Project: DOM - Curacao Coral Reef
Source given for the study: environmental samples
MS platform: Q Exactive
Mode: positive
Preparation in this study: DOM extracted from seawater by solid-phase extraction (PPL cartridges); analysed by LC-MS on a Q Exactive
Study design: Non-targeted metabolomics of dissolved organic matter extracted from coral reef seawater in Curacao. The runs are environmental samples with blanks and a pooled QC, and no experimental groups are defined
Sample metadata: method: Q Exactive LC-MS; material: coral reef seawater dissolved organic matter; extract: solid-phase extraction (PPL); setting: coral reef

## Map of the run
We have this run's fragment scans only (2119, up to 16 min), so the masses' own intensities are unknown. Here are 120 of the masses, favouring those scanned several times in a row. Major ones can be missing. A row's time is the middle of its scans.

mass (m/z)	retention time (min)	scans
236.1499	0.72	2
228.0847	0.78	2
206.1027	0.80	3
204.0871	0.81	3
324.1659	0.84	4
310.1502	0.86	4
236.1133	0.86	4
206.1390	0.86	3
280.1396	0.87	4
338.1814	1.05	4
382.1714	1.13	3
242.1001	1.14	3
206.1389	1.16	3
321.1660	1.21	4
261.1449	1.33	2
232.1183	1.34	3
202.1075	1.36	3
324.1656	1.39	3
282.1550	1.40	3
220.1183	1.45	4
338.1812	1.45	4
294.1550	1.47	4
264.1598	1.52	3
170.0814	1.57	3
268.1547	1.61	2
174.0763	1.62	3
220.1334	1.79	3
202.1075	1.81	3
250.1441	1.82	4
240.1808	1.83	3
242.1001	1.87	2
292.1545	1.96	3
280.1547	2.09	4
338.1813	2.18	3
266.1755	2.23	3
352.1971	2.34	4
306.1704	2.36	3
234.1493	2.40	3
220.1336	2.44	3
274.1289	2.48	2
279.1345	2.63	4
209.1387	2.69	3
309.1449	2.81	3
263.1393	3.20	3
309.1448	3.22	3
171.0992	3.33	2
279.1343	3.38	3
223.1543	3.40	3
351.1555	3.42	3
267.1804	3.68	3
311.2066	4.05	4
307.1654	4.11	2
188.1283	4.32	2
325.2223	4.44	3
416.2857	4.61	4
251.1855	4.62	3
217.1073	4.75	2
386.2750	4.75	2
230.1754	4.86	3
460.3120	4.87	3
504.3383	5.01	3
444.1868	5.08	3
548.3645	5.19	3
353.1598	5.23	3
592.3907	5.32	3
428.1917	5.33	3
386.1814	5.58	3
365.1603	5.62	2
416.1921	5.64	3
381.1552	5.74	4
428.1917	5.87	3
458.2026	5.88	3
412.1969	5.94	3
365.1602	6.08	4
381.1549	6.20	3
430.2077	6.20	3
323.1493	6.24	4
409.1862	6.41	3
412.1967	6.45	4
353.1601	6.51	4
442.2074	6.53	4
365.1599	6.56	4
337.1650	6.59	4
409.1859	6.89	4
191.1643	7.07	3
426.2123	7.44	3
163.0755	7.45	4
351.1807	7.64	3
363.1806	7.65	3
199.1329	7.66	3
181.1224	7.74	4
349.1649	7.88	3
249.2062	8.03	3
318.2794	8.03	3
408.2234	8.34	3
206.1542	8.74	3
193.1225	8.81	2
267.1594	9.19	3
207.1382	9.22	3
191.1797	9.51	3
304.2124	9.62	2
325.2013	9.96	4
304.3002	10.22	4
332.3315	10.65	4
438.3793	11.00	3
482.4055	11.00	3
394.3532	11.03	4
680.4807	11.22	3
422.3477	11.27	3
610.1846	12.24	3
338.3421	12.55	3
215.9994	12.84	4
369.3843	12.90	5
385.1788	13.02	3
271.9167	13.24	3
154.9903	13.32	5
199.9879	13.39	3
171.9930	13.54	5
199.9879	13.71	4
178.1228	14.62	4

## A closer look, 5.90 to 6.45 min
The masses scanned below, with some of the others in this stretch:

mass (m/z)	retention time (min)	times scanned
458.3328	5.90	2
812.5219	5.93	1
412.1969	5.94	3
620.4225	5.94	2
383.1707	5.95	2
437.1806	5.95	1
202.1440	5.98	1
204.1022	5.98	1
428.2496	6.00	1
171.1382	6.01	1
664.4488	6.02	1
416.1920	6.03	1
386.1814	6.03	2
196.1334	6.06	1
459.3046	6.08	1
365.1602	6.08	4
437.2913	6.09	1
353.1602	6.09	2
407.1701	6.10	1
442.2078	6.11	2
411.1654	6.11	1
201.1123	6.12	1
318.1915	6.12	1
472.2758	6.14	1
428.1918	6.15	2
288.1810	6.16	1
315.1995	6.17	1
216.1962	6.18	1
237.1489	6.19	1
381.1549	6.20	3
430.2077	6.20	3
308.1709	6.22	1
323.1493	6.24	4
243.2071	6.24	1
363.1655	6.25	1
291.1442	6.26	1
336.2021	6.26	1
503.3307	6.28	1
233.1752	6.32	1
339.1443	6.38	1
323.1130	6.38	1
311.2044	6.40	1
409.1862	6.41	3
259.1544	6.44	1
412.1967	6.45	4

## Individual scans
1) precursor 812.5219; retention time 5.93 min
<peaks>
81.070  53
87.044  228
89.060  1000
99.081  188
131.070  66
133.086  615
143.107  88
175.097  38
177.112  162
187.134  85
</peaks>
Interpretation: Ion C36H78NO18+, likely [M+NH4]+ of C36H74O18; structure open. Class: Organooxygen compounds.
Peak formulas, by exact mass: 187.134 C10H19O3+; 177.112 C8H17O4+; 143.107 C8H15O2+; 133.086 C6H13O3+; 131.070 C6H11O3+; 99.081 C6H11O+; 89.060 C4H9O2+; 87.044 C4H7O2+; 81.070 C6H9+

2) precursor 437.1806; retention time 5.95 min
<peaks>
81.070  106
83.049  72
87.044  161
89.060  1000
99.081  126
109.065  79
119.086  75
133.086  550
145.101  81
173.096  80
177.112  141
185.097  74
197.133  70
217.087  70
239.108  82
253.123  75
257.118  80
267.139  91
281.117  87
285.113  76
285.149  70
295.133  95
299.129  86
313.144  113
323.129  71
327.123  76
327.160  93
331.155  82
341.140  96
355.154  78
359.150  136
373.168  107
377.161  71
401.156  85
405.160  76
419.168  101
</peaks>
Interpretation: Ion C22H29O9+, likely [M+H]+ of C22H28O9; structure open.
Peak formulas, by exact mass: 359.150 C20H23O6+ (loss of C2H6O3); 355.154 C21H23O5+; 331.155 C19H23O5+; 327.160 C20H23O4+; 327.123 C19H19O5+; 323.129 C20H19O4+; 313.144 C19H21O4+; 295.133 C19H19O3+; 285.149 C18H21O3+; 285.113 C17H17O4+; 267.139 C18H19O2+; 253.123 C17H17O2+; 217.087 C13H13O3+; 197.133 C15H17+; 185.097 C13H13O+; 177.112 C8H17O4+; 173.096 C12H13O+; 145.101 C11H13+; 133.086 C6H13O3+; 119.086 C9H11+; 109.065 C7H9O+; 99.081 C6H11O+; 89.060 C4H9O2+; 87.044 C4H7O2+; 83.049 C5H7O+; 81.070 C6H9+
Possible structures for C22H28O9 [M+H]+ (probability): holocanthone, CC(=O)OC1C(=O)OC2CC3C(C)=CC(=O)C(O)C3(C)C3C4(O)OCC23C1C(C)C4O, p=0.19; COC1C(=O)OC2OC34C(=O)OC5CC(C(C)(C)C)C21C53CC1OC(=O)C(C)C14OC, p=0.03; none of these, p=0.78

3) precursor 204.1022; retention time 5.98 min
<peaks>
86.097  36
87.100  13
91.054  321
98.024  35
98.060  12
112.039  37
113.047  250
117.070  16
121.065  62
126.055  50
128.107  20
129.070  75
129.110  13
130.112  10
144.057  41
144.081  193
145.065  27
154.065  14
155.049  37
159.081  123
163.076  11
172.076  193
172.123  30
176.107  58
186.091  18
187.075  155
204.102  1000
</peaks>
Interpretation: Composition C12H14NO2+; not identified further.
Peak formulas, by exact mass: 204.102 C12H14NO2+ (precursor); 187.075 C12H11O2+ (loss of NH3); 186.091 C12H12NO+ (loss of H2O); 176.107 C11H14NO+ (loss of CO); 172.076 C11H10NO+ (loss of CH4O); 159.081 C11H11O+ (loss of CH3NO); 155.049 C11H7O+; 154.065 C11H8N+; 145.065 C10H9O+ (loss of C2H5NO); 144.081 C10H10N+ (loss of C2H4O2); 144.057 C10H8O+•; 129.070 C10H9+ (loss of C2H5NO2); 126.055 C6H8NO2+ (loss of C6H6); 121.065 C8H9O+ (loss of C4H5NO); 117.070 C9H9+ (loss of C3H5NO2); 112.039 C5H6NO2+ (loss of C7H8); 98.024 C4H4NO2+; 91.054 C7H7+

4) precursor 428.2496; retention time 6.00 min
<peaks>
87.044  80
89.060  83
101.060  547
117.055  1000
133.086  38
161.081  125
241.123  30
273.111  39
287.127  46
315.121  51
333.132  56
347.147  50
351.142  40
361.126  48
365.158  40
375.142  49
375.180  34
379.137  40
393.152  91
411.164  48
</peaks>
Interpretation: Ion C18H38NO10+, likely [M+NH4]+ of C18H34O10; structure open. A better scan would help confirm this.
Peak formulas, by exact mass: 161.081 C7H13O4+; 117.055 C5H9O3+; 101.060 C5H9O2+; 89.060 C4H9O2+; 87.044 C4H7O2+

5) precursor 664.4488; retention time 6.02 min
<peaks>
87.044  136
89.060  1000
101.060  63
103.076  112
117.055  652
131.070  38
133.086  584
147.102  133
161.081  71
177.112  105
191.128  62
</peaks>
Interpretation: Ion C30H66NO14+, likely [M+NH4]+ of C30H62O14; structure open. Class: Organooxygen compounds.
Peak formulas, by exact mass: 191.128 C9H19O4+; 177.112 C8H17O4+; 161.081 C7H13O4+; 147.102 C7H15O3+; 133.086 C6H13O3+; 117.055 C5H9O3+; 103.076 C5H11O2+; 101.060 C5H9O2+; 89.060 C4H9O2+; 87.044 C4H7O2+

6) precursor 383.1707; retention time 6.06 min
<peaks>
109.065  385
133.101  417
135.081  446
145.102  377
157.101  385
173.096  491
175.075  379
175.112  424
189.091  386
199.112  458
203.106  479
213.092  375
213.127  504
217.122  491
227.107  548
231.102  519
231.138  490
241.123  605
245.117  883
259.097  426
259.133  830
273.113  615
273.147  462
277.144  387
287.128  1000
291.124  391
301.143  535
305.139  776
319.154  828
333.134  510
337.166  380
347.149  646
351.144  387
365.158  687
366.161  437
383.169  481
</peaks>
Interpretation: Composition C19H27O8+; not identified further.
Peak formulas, by exact mass: 383.169 C19H27O8+ (precursor); 351.144 C18H23O7+ (loss of CH4O); 347.149 C19H23O6+ (loss of 2 H2O); 333.134 C18H21O6+; 319.154 C18H23O5+ (loss of CH2O2 + H2O); 305.139 C17H21O5+ (loss of C2H6O3); 301.143 C18H21O4+; 291.124 C16H19O5+ (loss of C3H8O3); 287.128 C17H19O4+; 277.144 C16H21O4+; 273.113 C16H17O4+; 259.133 C16H19O3+; 245.117 C15H17O3+; 241.123 C16H17O2+; 231.138 C15H19O2+; 231.102 C14H15O3+; 217.122 C14H17O2+; 213.127 C15H17O+; 203.106 C13H15O2+; 199.112 C14H15O+; 189.091 C12H13O2+; 175.112 C12H15O+; 175.075 C11H11O2+; 173.096 C12H13O+; 157.101 C12H13+; 145.102 C11H13+; 135.081 C9H11O+; 133.101 C10H13+; 109.065 C7H9O+

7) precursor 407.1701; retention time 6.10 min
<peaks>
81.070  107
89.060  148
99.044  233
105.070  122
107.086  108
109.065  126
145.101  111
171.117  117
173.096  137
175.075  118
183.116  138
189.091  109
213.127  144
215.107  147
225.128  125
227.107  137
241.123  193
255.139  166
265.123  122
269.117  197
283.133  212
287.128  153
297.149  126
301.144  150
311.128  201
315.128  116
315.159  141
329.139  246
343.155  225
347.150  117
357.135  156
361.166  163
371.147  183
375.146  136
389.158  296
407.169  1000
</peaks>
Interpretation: Composition C21H27O8+; not identified further.
Peak formulas, by exact mass: 407.169 C21H27O8+ (precursor); 389.158 C21H25O7+ (loss of H2O); 361.166 C20H25O6+ (loss of CH2O2); 357.135 C20H21O6+; 347.150 C19H23O6+ (loss of C2H4O2); 343.155 C20H23O5+ (loss of CH2O2 + H2O); 329.139 C19H21O5+ (loss of C2H6O3); 315.159 C19H23O4+ (loss of C2H4O4); 311.128 C19H19O4+; 301.144 C18H21O4+; 297.149 C19H21O3+; 287.128 C17H19O4+; 283.133 C18H19O3+; 269.117 C17H17O3+; 265.123 C18H17O2+; 241.123 C16H17O2+; 227.107 C15H15O2+; 225.128 C16H17O+; 215.107 C14H15O2+; 213.127 C15H17O+; 189.091 C12H13O2+; 183.116 C14H15+; 175.075 C11H11O2+; 173.096 C12H13O+; 171.117 C13H15+; 145.101 C11H13+; 109.065 C7H9O+; 107.086 C8H11+; 105.070 C8H9+; 99.044 C5H7O2+; 89.060 C4H9O2+; 81.070 C6H9+

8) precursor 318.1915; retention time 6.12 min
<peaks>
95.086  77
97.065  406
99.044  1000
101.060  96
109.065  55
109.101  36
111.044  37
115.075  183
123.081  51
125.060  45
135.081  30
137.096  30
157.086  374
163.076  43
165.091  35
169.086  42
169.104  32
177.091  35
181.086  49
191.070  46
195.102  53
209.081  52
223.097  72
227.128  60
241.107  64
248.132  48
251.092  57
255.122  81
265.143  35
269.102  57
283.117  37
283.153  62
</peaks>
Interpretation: Ion C15H28NO6+, likely [M+NH4]+ of C15H24O6; structure open.
Peak formulas, by exact mass: 255.122 C13H19O5+; 241.107 C12H17O5+; 227.128 C12H19O4+ (loss of C3H9NO2); 223.097 C12H15O4+; 169.086 C9H13O3+; 163.076 C10H11O2+; 157.086 C8H13O3+; 125.060 C7H9O2+; 123.081 C8H11O+; 115.075 C6H11O2+; 109.065 C7H9O+; 101.060 C5H9O2+; 99.044 C5H7O2+; 97.065 C6H9O+; 95.086 C7H11+

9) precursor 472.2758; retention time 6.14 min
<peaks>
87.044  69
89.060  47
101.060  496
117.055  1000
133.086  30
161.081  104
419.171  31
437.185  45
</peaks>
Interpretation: Ion C20H42NO11+, likely [M+NH4]+ of C20H38O11; structure open.
Peak formulas, by exact mass: 161.081 C7H13O4+; 117.055 C5H9O3+; 101.060 C5H9O2+; 89.060 C4H9O2+; 87.044 C4H7O2+

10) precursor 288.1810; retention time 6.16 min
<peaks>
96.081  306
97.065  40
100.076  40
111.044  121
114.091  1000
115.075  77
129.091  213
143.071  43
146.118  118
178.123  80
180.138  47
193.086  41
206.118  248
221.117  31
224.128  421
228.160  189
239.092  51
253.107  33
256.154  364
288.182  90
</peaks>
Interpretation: Composition C14H26NO5+; not identified further. Class: Fatty Acyls.
Peak formulas, by exact mass: 288.182 C14H26NO5+ (precursor); 256.154 C13H22NO4+ (loss of CH4O); 228.160 C12H22NO3+ (loss of C2H4O2); 224.128 C12H18NO3+; 206.118 C12H16NO2+; 193.086 C11H13O3+; 180.138 C11H18NO+; 178.123 C11H16NO+; 146.118 C7H16NO2+; 143.071 C7H11O3+; 129.091 C7H13O2+; 115.075 C6H11O2+; 114.091 C6H12NO+; 111.044 C6H7O2+; 96.081 C6H10N+

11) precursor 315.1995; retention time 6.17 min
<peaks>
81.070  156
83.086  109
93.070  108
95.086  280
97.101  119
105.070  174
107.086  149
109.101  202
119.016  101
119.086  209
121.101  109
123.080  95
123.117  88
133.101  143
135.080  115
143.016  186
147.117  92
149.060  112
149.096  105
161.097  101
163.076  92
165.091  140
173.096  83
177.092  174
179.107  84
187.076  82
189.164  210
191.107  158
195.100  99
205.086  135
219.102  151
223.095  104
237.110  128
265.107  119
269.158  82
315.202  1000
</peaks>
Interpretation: Mass differences fit C2H6O to 269.158. Low-mass fragments fit 123.117 C9H15+, 123.080 C8H11O+, 121.101 C9H13+, 109.101 C8H13+, 107.086 C8H11+, 105.070 C8H9+, 97.101 C7H13+, 95.086 C7H11+, 93.070 C7H9+, 83.086 C6H11+, 81.070 C6H9+. Formula candidates: C17H31O3S+, score 0.12.

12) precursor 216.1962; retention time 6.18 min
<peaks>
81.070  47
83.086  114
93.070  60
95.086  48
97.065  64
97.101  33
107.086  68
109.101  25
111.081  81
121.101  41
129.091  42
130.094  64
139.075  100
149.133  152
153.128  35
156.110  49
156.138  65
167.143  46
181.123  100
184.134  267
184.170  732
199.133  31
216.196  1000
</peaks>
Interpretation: Ion C12H26NO2+, likely [M+H]+ of C12H25NO2; structure open.
Peak formulas, by exact mass: 216.196 C12H26NO2+ (precursor); 184.170 C11H22NO+ (loss of CH4O); 167.143 C11H19O+; 156.138 C9H18NO+ (loss of C3H8O); 153.128 C10H17O+; 149.133 C11H17+; 129.091 C7H13O2+ (loss of C5H13N); 121.101 C9H13+; 111.081 C7H11O+; 107.086 C8H11+; 97.101 C7H13+; 97.065 C6H9O+; 95.086 C7H11+; 93.070 C7H9+; 83.086 C6H11+; 81.070 C6H9+
Possible structures for C12H25NO2 [M+H]+ (probability): methyl 11-aminoundecanoate, COC(=O)CCCCCCCCCCN, p=0.12; none of these, p=0.88

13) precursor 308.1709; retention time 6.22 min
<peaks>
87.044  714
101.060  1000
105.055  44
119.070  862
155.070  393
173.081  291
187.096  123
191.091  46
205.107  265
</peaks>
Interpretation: Tentatively COC(=O)CC(C)OC(=O)CC(C)OC(=O)CC(C)O (C13H22O7, [M+NH4]+). Class: Carboxylic acids and derivatives.
Peak formulas, by exact mass: 205.107 C9H17O5+; 191.091 C8H15O5+; 187.096 C9H15O4+; 173.081 C8H13O4+; 155.070 C8H11O3+; 119.070 C5H11O3+; 105.055 C4H9O3+; 101.060 C5H9O2+; 87.044 C4H7O2+
Possible structures for C13H22O7 [M+NH4]+ (probability): COC(=O)CC(C)OC(=O)CC(C)OC(=O)CC(C)O, p=0.51; none of these, p=0.49

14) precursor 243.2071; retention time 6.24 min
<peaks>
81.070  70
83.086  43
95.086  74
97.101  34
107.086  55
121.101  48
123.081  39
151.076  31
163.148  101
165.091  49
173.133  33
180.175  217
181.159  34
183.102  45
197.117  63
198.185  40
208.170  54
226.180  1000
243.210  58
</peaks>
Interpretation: Ion C13H27N2O2+, likely [M+H]+ of C13H26N2O2; structure open. Class: Fatty Acyls.
Peak formulas, by exact mass: 226.180 C13H24NO2+ (loss of NH3); 208.170 C13H22NO+ (loss of H2O + NH3); 198.185 C12H24NO+ (loss of CH3NO); 180.175 C12H22N+ (loss of CH5NO2); 163.148 C12H19+; 121.101 C9H13+; 107.086 C8H11+; 95.086 C7H11+; 83.086 C6H11+; 81.070 C6H9+
Possible structures for C13H26N2O2 [M+H]+ (probability): tridecanediamide, NC(=O)CCCCCCCCCCCC(N)=O, p=0.39; none of these, p=0.61

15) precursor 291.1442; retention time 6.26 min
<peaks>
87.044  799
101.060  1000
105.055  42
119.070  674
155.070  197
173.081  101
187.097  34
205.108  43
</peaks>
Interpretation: Elutes with scan 13, and together they fit one molecule, C13H22O7, as [M+NH4]+ there and [M+H]+ here. That would make the ion C13H23O7+.
Peak formulas, by exact mass: 205.108 C9H17O5+ (loss of C4H6O2); 173.081 C8H13O4+; 155.070 C8H11O3+; 119.070 C5H11O3+; 105.055 C4H9O3+; 101.060 C5H9O2+; 87.044 C4H7O2+
Possible structures for C13H22O7 [M+H]+ (probability): COC(=O)CC(C)OC(=O)CC(C)OC(=O)CC(C)O, p=0.34; none of these, p=0.66

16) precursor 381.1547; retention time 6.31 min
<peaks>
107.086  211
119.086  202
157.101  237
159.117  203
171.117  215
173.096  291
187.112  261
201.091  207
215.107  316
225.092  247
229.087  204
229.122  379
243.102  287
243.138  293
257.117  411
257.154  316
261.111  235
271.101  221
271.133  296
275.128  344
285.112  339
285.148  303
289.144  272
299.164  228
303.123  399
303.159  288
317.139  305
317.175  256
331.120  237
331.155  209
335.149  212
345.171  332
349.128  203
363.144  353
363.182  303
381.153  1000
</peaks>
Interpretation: Composition C19H25O8+; not identified further.
Peak formulas, by exact mass: 381.153 C19H25O8+ (precursor); 363.144 C19H23O7+ (loss of H2O); 349.128 C18H21O7+ (loss of CH4O); 335.149 C18H23O6+ (loss of CH2O2); 317.139 C18H21O5+ (loss of CH2O2 + H2O); 303.159 C18H23O4+ (loss of CH2O4); 303.123 C17H19O5+ (loss of C2H6O3); 289.144 C17H21O4+ (loss of C2H4O4); 285.148 C18H21O3+ (loss of CH4O5); 285.112 C17H17O4+; 275.128 C16H19O4+; 271.133 C17H19O3+; 257.154 C17H21O2+; 257.117 C16H17O3+; 243.138 C16H19O2+; 243.102 C15H15O3+; 229.122 C15H17O2+; 229.087 C14H13O3+; 215.107 C14H15O2+; 201.091 C13H13O2+; 187.112 C13H15O+; 173.096 C12H13O+; 171.117 C13H15+; 159.117 C12H15+; 157.101 C12H13+; 119.086 C9H11+; 107.086 C8H11+

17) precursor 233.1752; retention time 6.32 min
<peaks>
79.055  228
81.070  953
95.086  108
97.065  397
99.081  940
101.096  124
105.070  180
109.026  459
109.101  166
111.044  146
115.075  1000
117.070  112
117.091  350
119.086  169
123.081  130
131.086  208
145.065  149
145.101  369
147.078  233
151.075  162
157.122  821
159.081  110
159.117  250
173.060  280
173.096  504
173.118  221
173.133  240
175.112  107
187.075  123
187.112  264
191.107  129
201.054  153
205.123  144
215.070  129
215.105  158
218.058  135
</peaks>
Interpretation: Composition C12H25O4+; not identified further.
Peak formulas, by exact mass: 173.118 C9H17O3+ (loss of C3H8O); 157.122 C9H17O2+ (loss of C3H8O2); 145.101 C11H13+; 131.086 C10H11+; 123.081 C8H11O+; 119.086 C9H11+; 117.091 C6H13O2+; 117.070 C9H9+; 115.075 C6H11O2+; 111.044 C6H7O2+; 109.101 C8H13+; 105.070 C8H9+; 101.096 C6H13O+; 99.081 C6H11O+; 97.065 C6H9O+; 95.086 C7H11+; 81.070 C6H9+; 79.055 C6H7+

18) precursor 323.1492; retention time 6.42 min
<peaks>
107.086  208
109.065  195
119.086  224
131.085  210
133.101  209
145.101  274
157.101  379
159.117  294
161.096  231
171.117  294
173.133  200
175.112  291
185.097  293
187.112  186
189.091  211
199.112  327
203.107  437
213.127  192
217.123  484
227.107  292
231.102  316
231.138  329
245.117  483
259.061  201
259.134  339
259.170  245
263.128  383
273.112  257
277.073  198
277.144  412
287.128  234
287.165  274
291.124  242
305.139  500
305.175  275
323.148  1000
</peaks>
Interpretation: Composition C17H23O6+; not identified further.
Peak formulas, by exact mass: 323.148 C17H23O6+ (precursor); 305.139 C17H21O5+ (loss of H2O); 291.124 C16H19O5+ (loss of CH4O); 287.128 C17H19O4+ (loss of 2 H2O); 277.144 C16H21O4+ (loss of CH2O2); 273.112 C16H17O4+; 263.128 C15H19O4+ (loss of C2H4O2); 259.134 C16H19O3+ (loss of CH2O2 + H2O); 245.117 C15H17O3+ (loss of C2H6O3); 231.138 C15H19O2+ (loss of C2H4O4); 231.102 C14H15O3+ (loss of C3H8O3); 227.107 C15H15O2+; 217.123 C14H17O2+; 213.127 C15H17O+; 203.107 C13H15O2+; 199.112 C14H15O+; 189.091 C12H13O2+; 187.112 C13H15O+; 185.097 C13H13O+; 175.112 C12H15O+; 173.133 C13H17+; 171.117 C13H15+; 161.096 C11H13O+; 159.117 C12H15+; 157.101 C12H13+; 145.101 C11H13+; 133.101 C10H13+; 131.085 C10H11+; 119.086 C9H11+; 109.065 C7H9O+; 107.086 C8H11+

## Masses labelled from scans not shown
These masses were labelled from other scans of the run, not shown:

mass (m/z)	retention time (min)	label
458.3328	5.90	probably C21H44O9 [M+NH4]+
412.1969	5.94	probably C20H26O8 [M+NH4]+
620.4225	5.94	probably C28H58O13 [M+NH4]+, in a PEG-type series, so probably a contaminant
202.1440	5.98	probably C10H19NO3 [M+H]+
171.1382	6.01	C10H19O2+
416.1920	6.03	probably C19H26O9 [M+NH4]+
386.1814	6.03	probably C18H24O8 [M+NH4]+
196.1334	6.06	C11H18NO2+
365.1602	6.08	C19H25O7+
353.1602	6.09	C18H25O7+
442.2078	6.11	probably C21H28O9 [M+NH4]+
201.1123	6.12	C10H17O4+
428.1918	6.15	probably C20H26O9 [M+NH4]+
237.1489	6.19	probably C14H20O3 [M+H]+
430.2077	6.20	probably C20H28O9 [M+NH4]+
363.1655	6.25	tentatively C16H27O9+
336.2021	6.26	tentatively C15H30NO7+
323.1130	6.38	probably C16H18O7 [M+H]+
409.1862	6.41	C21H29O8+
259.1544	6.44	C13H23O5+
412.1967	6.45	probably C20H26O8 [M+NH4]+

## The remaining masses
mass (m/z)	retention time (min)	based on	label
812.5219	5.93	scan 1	probably C36H74O18 [M+NH4]+, in a PEG-type series, so probably a contaminant
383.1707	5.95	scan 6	C19H27O8+
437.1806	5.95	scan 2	probably C22H28O9 [M+H]+
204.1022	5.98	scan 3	C12H14NO2+
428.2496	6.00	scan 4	probably C18H34O10 [M+NH4]+
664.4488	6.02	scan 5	probably C30H62O14 [M+NH4]+, in a PEG-type series, so probably a contaminant
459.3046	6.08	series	likely an ethoxylated polymer, in a series with steps of C2H4O
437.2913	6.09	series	likely an ethoxylated polymer, in a series with steps of C2H4O
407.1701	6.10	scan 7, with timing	probably [M+H-H2O]+ of the molecule that gives 442.2078 (C21H28O9)
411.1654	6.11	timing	probably [M+H]+ of the molecule that gives 428.1918 (C20H26O9)
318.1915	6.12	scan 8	probably C15H24O6 [M+NH4]+
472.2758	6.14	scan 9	probably C20H38O11 [M+NH4]+
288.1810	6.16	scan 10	C14H26NO5+
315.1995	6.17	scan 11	unlabelled
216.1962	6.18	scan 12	probably C12H25NO2 [M+H]+
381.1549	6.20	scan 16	C19H25O8+
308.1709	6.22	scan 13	tentatively COC(=O)CC(C)OC(=O)CC(C)OC(=O)CC(C)O, C13H22O7 [M+NH4]+
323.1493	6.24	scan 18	C17H23O6+
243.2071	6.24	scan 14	probably C13H26N2O2 [M+H]+
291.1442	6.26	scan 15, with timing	probably [M+H]+ of the molecule that gives 308.1709 (tentatively COC(=O)CC(C)OC(=O)CC(C)OC(=O)CC(C)O)
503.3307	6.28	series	likely an ethoxylated polymer, in a series with steps of C2H4O
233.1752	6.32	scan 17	C12H25O4+
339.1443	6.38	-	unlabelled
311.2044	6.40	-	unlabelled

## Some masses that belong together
- At 6.11 min, 2 masses probably come from one molecule, C21H28O9: 442.2078 [M+NH4]+ and 407.1701 [M+H-H2O]+.
- At 6.15 min, 2 masses probably come from one molecule, C20H26O9: 428.1918 [M+NH4]+ and 411.1654 [M+H]+.
- At 6.22 min, 2 masses probably come from one molecule, tentatively COC(=O)CC(C)OC(=O)CC(C)OC(=O)CC(C)O (C13H22O7): 308.1709 [M+NH4]+ and 291.1442 [M+H]+.